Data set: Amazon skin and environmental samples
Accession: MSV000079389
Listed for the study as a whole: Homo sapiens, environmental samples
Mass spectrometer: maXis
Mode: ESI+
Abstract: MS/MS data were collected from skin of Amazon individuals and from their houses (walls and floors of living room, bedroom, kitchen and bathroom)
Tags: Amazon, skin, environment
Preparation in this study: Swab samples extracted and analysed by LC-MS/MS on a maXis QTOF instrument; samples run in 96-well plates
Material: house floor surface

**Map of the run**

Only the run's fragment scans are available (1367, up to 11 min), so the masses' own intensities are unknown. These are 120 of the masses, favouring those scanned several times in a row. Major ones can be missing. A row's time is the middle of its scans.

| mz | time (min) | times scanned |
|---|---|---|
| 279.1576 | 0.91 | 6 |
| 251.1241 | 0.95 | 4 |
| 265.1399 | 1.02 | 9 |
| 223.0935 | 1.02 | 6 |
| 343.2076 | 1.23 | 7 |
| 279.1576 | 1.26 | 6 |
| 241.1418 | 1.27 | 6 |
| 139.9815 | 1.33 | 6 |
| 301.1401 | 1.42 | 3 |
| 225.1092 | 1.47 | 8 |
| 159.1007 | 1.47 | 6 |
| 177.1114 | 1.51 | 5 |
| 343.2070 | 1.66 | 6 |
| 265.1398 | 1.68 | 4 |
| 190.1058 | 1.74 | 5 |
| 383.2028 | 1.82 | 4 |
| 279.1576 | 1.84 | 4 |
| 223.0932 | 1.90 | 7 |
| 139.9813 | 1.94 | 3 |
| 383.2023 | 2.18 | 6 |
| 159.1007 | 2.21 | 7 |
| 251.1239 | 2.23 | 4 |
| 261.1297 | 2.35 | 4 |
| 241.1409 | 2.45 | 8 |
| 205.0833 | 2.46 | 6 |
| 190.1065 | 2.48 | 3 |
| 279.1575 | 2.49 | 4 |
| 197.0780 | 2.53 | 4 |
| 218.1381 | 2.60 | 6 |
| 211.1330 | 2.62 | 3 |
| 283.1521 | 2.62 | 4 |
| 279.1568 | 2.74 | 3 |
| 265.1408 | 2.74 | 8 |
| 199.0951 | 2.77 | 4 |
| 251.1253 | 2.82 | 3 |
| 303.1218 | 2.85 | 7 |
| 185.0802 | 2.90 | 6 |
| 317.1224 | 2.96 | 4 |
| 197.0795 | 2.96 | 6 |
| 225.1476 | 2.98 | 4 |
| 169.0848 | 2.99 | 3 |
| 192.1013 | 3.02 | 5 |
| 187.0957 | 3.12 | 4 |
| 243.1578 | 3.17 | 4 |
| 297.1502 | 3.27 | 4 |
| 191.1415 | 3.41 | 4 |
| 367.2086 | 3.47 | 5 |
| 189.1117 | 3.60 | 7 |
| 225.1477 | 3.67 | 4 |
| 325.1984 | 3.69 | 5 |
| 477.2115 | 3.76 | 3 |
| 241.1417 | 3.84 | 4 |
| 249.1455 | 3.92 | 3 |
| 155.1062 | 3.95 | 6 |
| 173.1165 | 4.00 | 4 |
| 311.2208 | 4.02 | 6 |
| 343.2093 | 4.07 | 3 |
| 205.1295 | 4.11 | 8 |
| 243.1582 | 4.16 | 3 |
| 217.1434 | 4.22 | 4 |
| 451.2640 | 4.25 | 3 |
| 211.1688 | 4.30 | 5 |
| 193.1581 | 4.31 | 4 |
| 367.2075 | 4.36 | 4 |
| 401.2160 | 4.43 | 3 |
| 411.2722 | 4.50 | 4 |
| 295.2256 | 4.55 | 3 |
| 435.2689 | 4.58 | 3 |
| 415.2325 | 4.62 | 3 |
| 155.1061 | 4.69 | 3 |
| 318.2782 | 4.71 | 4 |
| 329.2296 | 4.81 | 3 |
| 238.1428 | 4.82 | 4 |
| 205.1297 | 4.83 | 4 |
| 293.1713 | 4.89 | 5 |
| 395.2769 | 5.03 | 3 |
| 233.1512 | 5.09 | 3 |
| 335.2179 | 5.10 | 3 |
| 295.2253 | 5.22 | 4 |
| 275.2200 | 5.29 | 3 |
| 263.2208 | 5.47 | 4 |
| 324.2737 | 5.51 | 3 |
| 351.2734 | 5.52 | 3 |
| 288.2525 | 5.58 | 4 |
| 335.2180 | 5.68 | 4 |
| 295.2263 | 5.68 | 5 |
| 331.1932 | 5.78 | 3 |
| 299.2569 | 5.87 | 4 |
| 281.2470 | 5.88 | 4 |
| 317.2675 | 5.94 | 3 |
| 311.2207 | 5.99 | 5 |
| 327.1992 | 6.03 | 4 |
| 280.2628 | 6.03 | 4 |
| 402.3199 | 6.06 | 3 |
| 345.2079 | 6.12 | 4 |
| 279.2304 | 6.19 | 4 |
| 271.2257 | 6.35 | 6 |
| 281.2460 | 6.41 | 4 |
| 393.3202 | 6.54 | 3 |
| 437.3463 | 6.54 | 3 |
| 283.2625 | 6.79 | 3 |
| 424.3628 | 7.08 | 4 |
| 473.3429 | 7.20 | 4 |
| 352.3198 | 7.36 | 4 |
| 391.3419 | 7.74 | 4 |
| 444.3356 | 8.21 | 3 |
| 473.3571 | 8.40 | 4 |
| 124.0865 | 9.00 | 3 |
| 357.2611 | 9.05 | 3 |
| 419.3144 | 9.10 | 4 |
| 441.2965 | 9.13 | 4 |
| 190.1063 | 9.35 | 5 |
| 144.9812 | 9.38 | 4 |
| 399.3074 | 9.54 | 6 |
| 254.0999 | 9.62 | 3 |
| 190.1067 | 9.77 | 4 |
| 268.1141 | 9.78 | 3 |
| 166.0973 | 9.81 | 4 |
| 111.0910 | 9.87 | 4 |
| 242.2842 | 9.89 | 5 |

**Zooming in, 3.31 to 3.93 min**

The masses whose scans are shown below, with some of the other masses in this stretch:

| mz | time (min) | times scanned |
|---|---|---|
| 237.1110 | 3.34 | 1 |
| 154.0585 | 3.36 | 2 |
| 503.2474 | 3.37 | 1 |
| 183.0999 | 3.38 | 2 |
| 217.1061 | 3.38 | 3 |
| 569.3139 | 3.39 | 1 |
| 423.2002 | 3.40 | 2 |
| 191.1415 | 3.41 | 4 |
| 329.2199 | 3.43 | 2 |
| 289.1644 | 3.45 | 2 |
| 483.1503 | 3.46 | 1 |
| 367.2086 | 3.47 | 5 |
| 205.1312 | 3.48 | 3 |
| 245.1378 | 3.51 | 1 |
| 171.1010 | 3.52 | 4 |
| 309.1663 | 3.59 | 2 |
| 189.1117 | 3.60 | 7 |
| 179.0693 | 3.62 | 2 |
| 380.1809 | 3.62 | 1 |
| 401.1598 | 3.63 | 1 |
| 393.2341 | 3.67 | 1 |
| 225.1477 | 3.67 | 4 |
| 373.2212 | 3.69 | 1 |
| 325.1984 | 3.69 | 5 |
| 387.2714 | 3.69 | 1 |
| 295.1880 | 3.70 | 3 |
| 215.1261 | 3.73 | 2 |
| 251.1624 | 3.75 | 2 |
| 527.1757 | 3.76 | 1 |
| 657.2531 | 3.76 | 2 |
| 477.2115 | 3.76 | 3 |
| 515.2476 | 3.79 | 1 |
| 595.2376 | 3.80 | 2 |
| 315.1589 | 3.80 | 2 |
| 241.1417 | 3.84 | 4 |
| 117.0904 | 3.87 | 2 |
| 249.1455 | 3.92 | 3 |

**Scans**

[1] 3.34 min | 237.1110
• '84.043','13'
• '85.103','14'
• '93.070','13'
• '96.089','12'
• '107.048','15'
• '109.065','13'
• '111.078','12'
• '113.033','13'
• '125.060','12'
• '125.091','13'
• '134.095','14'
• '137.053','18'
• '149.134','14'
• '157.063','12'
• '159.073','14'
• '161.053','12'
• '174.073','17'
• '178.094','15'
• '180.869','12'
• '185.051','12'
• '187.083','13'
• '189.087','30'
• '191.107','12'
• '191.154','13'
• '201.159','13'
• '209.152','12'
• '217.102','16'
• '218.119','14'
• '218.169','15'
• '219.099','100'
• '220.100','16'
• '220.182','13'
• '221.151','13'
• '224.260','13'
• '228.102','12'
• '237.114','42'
Ion formula probably C13H17O4+. A better scan would help confirm this. Some main peaks are unassigned, so the spectrum may be mixed.

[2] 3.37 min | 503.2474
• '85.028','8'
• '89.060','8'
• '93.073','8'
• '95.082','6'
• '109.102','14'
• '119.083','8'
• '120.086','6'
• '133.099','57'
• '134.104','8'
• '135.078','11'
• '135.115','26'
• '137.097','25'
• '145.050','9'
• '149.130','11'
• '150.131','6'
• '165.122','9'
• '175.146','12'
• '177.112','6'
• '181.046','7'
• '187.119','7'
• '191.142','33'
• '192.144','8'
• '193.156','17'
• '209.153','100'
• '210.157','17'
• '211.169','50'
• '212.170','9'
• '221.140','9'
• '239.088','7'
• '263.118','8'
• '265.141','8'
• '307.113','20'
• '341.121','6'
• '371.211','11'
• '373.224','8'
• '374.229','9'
Likely formula C24H38O11 ([M+H]+, ion C24H39O11+). A better scan would help confirm this.
Structure candidates for C24H38O11 [M+H]+, most likely first:
  CC1=C(C=CC(C)OC2OC(COC3OCC(O)C(O)C3O)C(O)C(O)C2O)C(C)(C)CC(=O)C1 20%
  CC1=CC(=O)CC(C)(C)C1C=CC(C)OC1OC(COC2OC(CO)C(O)C2O)C(O)C(O)C1O 6%
  CC1=C(C=CC(C)OC2OC(CO)C(O)C(O)C2OC2OCC(O)(CO)C2O)C(C)(C)CC(=O)C1 4%
  3-Oxo-alpha-ionol 9-[apiosyl-(1->6)-glucoside], CC1=CC(=O)CC(C)(C)C1C=CC(C)OC1OC(COC2OCC(O)(CO)C2O)C(O)C(O)C1O 3%
  not listed 67%
Assigned peaks:
  85.028 C4H5O2+
  89.060 C4H9O2+
  109.102 C8H13+
  137.097 C9H13O+
  145.050 C6H9O4+
  177.112 C8H17O4+
  191.142 C13H19O+
  209.153 C13H21O2+
  211.169 C13H23O2+
  373.224 C19H33O7+

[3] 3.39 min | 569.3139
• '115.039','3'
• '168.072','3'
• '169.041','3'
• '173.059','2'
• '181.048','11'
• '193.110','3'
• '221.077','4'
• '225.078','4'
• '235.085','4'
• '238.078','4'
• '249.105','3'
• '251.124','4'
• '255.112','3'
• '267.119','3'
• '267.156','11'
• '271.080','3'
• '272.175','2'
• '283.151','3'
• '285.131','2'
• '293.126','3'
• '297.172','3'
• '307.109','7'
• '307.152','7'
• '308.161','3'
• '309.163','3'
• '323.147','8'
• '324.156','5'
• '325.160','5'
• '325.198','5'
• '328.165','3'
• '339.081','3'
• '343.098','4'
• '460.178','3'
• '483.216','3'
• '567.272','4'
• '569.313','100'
Ion formula probably C24H50NaO13+. This ion alone may not settle the call.

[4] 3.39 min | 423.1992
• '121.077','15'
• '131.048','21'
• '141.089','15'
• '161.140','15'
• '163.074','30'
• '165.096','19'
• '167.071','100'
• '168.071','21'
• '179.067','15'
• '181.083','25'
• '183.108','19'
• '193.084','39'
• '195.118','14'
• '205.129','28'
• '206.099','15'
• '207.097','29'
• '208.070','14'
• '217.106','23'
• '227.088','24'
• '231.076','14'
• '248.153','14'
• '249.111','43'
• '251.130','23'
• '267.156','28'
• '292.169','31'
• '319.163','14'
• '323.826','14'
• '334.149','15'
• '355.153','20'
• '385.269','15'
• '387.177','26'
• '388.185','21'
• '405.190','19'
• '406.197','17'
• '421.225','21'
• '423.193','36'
Ion formula probably C22H31O8+. A better scan would help confirm this.

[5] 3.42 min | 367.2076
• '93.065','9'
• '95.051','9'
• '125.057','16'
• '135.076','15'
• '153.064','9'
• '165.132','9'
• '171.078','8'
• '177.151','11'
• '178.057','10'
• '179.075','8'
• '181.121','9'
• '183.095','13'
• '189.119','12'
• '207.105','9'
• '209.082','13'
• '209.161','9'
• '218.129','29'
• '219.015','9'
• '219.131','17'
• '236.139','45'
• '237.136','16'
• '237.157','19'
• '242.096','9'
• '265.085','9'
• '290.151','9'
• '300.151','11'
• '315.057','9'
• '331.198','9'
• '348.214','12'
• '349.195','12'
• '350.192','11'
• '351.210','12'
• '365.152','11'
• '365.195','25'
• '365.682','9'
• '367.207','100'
Precursor loses H2O to 349.195.

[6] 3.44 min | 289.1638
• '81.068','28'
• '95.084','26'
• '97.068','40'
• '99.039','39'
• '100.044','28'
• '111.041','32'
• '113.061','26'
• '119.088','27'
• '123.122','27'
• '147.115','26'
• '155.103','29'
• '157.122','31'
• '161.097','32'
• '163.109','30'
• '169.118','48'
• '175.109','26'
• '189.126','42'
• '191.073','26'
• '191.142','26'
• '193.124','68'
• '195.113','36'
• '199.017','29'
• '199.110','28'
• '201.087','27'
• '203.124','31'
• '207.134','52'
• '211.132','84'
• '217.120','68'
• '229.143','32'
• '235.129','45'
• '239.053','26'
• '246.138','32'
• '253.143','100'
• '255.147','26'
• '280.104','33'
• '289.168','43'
Ion formula probably C14H25O6+. A better scan would help confirm this. Some main peaks are unassigned, so the spectrum may be mixed.

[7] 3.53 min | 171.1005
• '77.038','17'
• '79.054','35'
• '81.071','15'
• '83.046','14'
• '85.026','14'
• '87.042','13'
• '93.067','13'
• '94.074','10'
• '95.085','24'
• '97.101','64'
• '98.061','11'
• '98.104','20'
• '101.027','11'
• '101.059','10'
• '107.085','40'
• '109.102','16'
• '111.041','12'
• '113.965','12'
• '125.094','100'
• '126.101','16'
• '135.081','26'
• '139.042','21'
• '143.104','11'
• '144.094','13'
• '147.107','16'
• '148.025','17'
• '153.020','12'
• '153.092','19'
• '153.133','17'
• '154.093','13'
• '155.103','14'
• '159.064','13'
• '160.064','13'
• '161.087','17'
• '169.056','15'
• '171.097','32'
Precursor loses CH2O2 to 125.094, CH2O2 + H2O to 107.085, C2H2O3 to 97.101. Small ions: 107.085 C8H11+, 97.101 C7H13+, 95.085 C7H11+, 79.054 C6H7+.

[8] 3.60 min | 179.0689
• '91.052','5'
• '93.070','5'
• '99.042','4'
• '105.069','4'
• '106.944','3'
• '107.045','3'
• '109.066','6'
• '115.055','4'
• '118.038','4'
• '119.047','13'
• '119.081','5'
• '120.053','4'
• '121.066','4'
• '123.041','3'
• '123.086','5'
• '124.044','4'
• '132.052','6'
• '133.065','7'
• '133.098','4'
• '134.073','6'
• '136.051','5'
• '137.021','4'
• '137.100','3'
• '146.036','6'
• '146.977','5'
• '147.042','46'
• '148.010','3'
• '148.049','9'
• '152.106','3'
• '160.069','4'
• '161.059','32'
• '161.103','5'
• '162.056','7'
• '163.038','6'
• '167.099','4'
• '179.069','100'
Precursor loses H2O to 161.059, CH4O to 147.042, C2H4O2 to 119.047. Small ions: 109.066 C7H9O+, 93.070 C7H9+.

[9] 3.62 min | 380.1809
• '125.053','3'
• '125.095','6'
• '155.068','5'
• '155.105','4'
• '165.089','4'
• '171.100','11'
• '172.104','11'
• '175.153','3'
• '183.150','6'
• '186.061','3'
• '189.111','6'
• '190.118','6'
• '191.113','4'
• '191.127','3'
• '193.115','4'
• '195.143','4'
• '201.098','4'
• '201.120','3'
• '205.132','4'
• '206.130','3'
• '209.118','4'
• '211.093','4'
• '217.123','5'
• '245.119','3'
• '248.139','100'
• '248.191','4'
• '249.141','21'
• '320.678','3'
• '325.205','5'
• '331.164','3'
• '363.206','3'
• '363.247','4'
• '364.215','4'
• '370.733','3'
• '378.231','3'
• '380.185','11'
Ion formula probably C18H26N3O6+. A better scan would help confirm this.
Structure candidates for C18H25N3O6 [M+H]+, most likely first:
  CCCCCC(=O)Cc1cnc2ccn(C3OC(CO)C(O)C3O)c(=O)n12 38%
  not listed 62%
Assigned peaks:
  183.150 C10H19N2O+
  189.111 C9H17O4+
  190.118 C7H16N3O3+
  217.123 C14H17O2+
  248.139 C13H18N3O2+
  380.185 C18H26N3O6+ (precursor)

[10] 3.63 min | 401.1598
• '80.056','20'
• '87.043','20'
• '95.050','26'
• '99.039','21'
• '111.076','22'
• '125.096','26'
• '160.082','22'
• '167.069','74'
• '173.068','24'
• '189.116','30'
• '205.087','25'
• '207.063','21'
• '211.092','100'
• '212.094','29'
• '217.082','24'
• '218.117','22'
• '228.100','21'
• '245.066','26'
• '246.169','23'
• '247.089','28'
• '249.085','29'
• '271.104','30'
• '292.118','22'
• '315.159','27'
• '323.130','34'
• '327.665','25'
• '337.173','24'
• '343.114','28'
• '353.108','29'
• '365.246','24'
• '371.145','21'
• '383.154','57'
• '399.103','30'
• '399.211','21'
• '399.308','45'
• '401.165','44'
Likely formula C22H24O7 ([M+H]+, ion C22H25O7+). Some main peaks are unassigned, so the spectrum may be mixed.

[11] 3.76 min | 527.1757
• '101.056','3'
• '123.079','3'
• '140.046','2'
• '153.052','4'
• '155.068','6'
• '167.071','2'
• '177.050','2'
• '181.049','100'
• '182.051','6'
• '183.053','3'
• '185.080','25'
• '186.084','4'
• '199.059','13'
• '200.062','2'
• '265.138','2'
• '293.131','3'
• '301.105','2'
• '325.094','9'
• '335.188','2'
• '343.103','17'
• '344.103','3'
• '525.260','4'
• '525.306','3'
[M+H]+ of C24H30O13; a weak lead is COc1cc(C(=O)OCC2OC(Oc3cc(OC)c(OC)c(OC)c3)C(O)C(O)C2O)cc(OC)c1O or something close to it. Likely class: Tannins.
Structure candidates for C24H30O13 [M+H]+, most likely first:
  COc1cc(C(=O)OCC2OC(Oc3cc(OC)c(OC)c(OC)c3)C(O)C(O)C2O)cc(OC)c1O 12%
  COc1cc(OC)c(OC2OC(COC(=O)c3cc(OC)c(O)c(OC)c3)C(O)C(O)C2O)c(OC)c1 (in silico) 4%
  not listed 84%
Assigned peaks:
  181.049 C9H9O4+
  185.080 C9H13O4+
  199.059 C9H11O5+
  325.094 C15H17O8+
  343.103 C15H19O9+

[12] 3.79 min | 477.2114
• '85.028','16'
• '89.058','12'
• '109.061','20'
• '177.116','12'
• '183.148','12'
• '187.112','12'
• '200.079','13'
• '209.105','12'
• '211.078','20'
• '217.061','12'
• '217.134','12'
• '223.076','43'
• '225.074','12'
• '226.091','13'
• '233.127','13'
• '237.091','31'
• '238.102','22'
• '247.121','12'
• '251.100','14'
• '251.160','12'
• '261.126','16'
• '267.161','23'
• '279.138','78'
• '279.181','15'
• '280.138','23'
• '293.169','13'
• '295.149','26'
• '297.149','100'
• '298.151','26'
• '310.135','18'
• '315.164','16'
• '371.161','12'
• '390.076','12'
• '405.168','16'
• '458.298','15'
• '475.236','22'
Ion formula probably C25H33O9+.

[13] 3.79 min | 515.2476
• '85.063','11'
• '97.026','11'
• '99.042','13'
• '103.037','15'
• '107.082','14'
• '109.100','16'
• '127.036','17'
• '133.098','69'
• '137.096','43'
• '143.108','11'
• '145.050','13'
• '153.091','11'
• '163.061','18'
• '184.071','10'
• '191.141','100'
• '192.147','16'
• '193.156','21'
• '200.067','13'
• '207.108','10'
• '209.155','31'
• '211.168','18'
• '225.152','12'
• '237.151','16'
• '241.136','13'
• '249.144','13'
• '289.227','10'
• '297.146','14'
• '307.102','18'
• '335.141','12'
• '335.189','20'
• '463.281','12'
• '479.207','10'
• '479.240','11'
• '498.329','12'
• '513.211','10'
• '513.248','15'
Ion formula probably C25H39O11+. A better scan would help confirm this. Some main peaks are unassigned, so the spectrum may be mixed.

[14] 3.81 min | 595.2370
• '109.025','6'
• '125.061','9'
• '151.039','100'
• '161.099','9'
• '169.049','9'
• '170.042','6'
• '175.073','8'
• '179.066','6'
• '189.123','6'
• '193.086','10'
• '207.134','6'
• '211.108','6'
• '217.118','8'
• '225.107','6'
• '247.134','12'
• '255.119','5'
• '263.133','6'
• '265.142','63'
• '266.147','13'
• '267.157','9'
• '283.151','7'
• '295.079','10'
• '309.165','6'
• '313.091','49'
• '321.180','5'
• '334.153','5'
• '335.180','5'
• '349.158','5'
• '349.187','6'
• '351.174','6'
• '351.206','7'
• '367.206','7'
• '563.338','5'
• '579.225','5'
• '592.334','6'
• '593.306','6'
Likely formula C29H38O13 ([M+H]+, ion C29H39O13+).
Structure candidates for C29H38O13 [M+H]+, most likely first:
  COc1cc(C(=O)OCC2OC(OC3CC4(C)COC(C)(C3)C4(O)C=CC(C)=CC(=O)O)C(O)C(O)C2O)ccc1O 32%
  not listed 68%
Assigned peaks:
  125.061 C7H9O2+
  151.039 C8H7O3+
  169.049 C8H9O4+
  193.086 C11H13O3+
  247.134 C15H19O3+
  265.142 C15H21O4+
  295.079 C14H15O7+
  309.165 C24H21+
  313.091 C14H17O8+
  335.180 C26H23+
  349.187 C16H29O8+
  351.174 C26H23O+
  367.206 C27H27O+

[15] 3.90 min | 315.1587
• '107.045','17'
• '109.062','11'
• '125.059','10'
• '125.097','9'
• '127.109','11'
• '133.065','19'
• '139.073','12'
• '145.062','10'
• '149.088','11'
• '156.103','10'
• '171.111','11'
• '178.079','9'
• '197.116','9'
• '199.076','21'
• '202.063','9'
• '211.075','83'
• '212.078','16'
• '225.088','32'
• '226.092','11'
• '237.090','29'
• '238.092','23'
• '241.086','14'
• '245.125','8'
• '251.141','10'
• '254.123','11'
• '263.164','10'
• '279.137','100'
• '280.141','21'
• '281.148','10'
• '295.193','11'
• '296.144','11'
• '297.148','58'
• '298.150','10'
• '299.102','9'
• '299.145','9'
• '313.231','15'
Likely formula C19H22O4 ([M+H]+, ion C19H23O4+). A better scan would help confirm this.
Assigned peaks:
  125.097 C8H13O+
  133.065 C9H9O+
  199.076 C13H11O2+
  211.075 C14H11O2+
  237.090 C16H13O2+
  241.086 C15H13O3+
  279.137 C19H19O2+
  297.148 C19H21O3+

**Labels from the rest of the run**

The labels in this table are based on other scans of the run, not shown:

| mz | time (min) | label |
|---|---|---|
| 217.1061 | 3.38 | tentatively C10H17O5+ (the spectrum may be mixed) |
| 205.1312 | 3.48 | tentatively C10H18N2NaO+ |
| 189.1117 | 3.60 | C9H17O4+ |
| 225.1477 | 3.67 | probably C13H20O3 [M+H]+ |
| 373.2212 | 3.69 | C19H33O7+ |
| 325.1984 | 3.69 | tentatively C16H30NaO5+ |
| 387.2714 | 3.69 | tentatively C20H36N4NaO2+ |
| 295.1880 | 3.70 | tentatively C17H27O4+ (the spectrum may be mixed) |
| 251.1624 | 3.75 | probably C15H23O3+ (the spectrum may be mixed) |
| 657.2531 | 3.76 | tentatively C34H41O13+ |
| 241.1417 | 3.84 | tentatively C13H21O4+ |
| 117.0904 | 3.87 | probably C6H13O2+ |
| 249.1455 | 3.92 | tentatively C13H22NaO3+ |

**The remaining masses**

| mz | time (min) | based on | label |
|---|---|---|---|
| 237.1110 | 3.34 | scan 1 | tentatively C13H17O4+ (the spectrum may be mixed) |
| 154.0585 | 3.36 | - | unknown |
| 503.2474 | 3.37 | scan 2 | probably C24H38O11 [M+H]+ |
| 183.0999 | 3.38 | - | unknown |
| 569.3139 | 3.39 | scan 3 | tentatively C24H50NaO13+ |
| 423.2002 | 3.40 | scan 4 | tentatively C22H31O8+ |
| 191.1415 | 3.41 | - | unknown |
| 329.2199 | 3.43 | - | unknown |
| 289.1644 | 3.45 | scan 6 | tentatively C14H25O6+ (the spectrum may be mixed) |
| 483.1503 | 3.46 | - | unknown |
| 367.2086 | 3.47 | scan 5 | unknown |
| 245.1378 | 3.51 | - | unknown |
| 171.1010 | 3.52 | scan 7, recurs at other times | unknown (perhaps background, or a peak's tail) |
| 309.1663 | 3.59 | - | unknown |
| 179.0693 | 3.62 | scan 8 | unknown |
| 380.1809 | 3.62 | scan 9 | tentatively C18H26N3O6+ |
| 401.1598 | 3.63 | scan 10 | probably C22H24O7 [M+H]+ (the spectrum may be mixed) |
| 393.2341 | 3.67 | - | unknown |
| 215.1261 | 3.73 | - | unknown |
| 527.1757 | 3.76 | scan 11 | tentatively COc1cc(C(=O)OCC2OC(Oc3cc(OC)c(OC)c(OC)c3)C(O)C(O)C2O)cc(OC)c1O or an isomer, C24H30O13 [M+H]+ |
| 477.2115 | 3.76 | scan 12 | tentatively C25H33O9+ |
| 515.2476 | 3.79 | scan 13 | tentatively C25H39O11+ (the spectrum may be mixed) |
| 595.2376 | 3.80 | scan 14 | probably C29H38O13 [M+H]+ |
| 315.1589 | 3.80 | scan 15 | probably C19H22O4 [M+H]+ |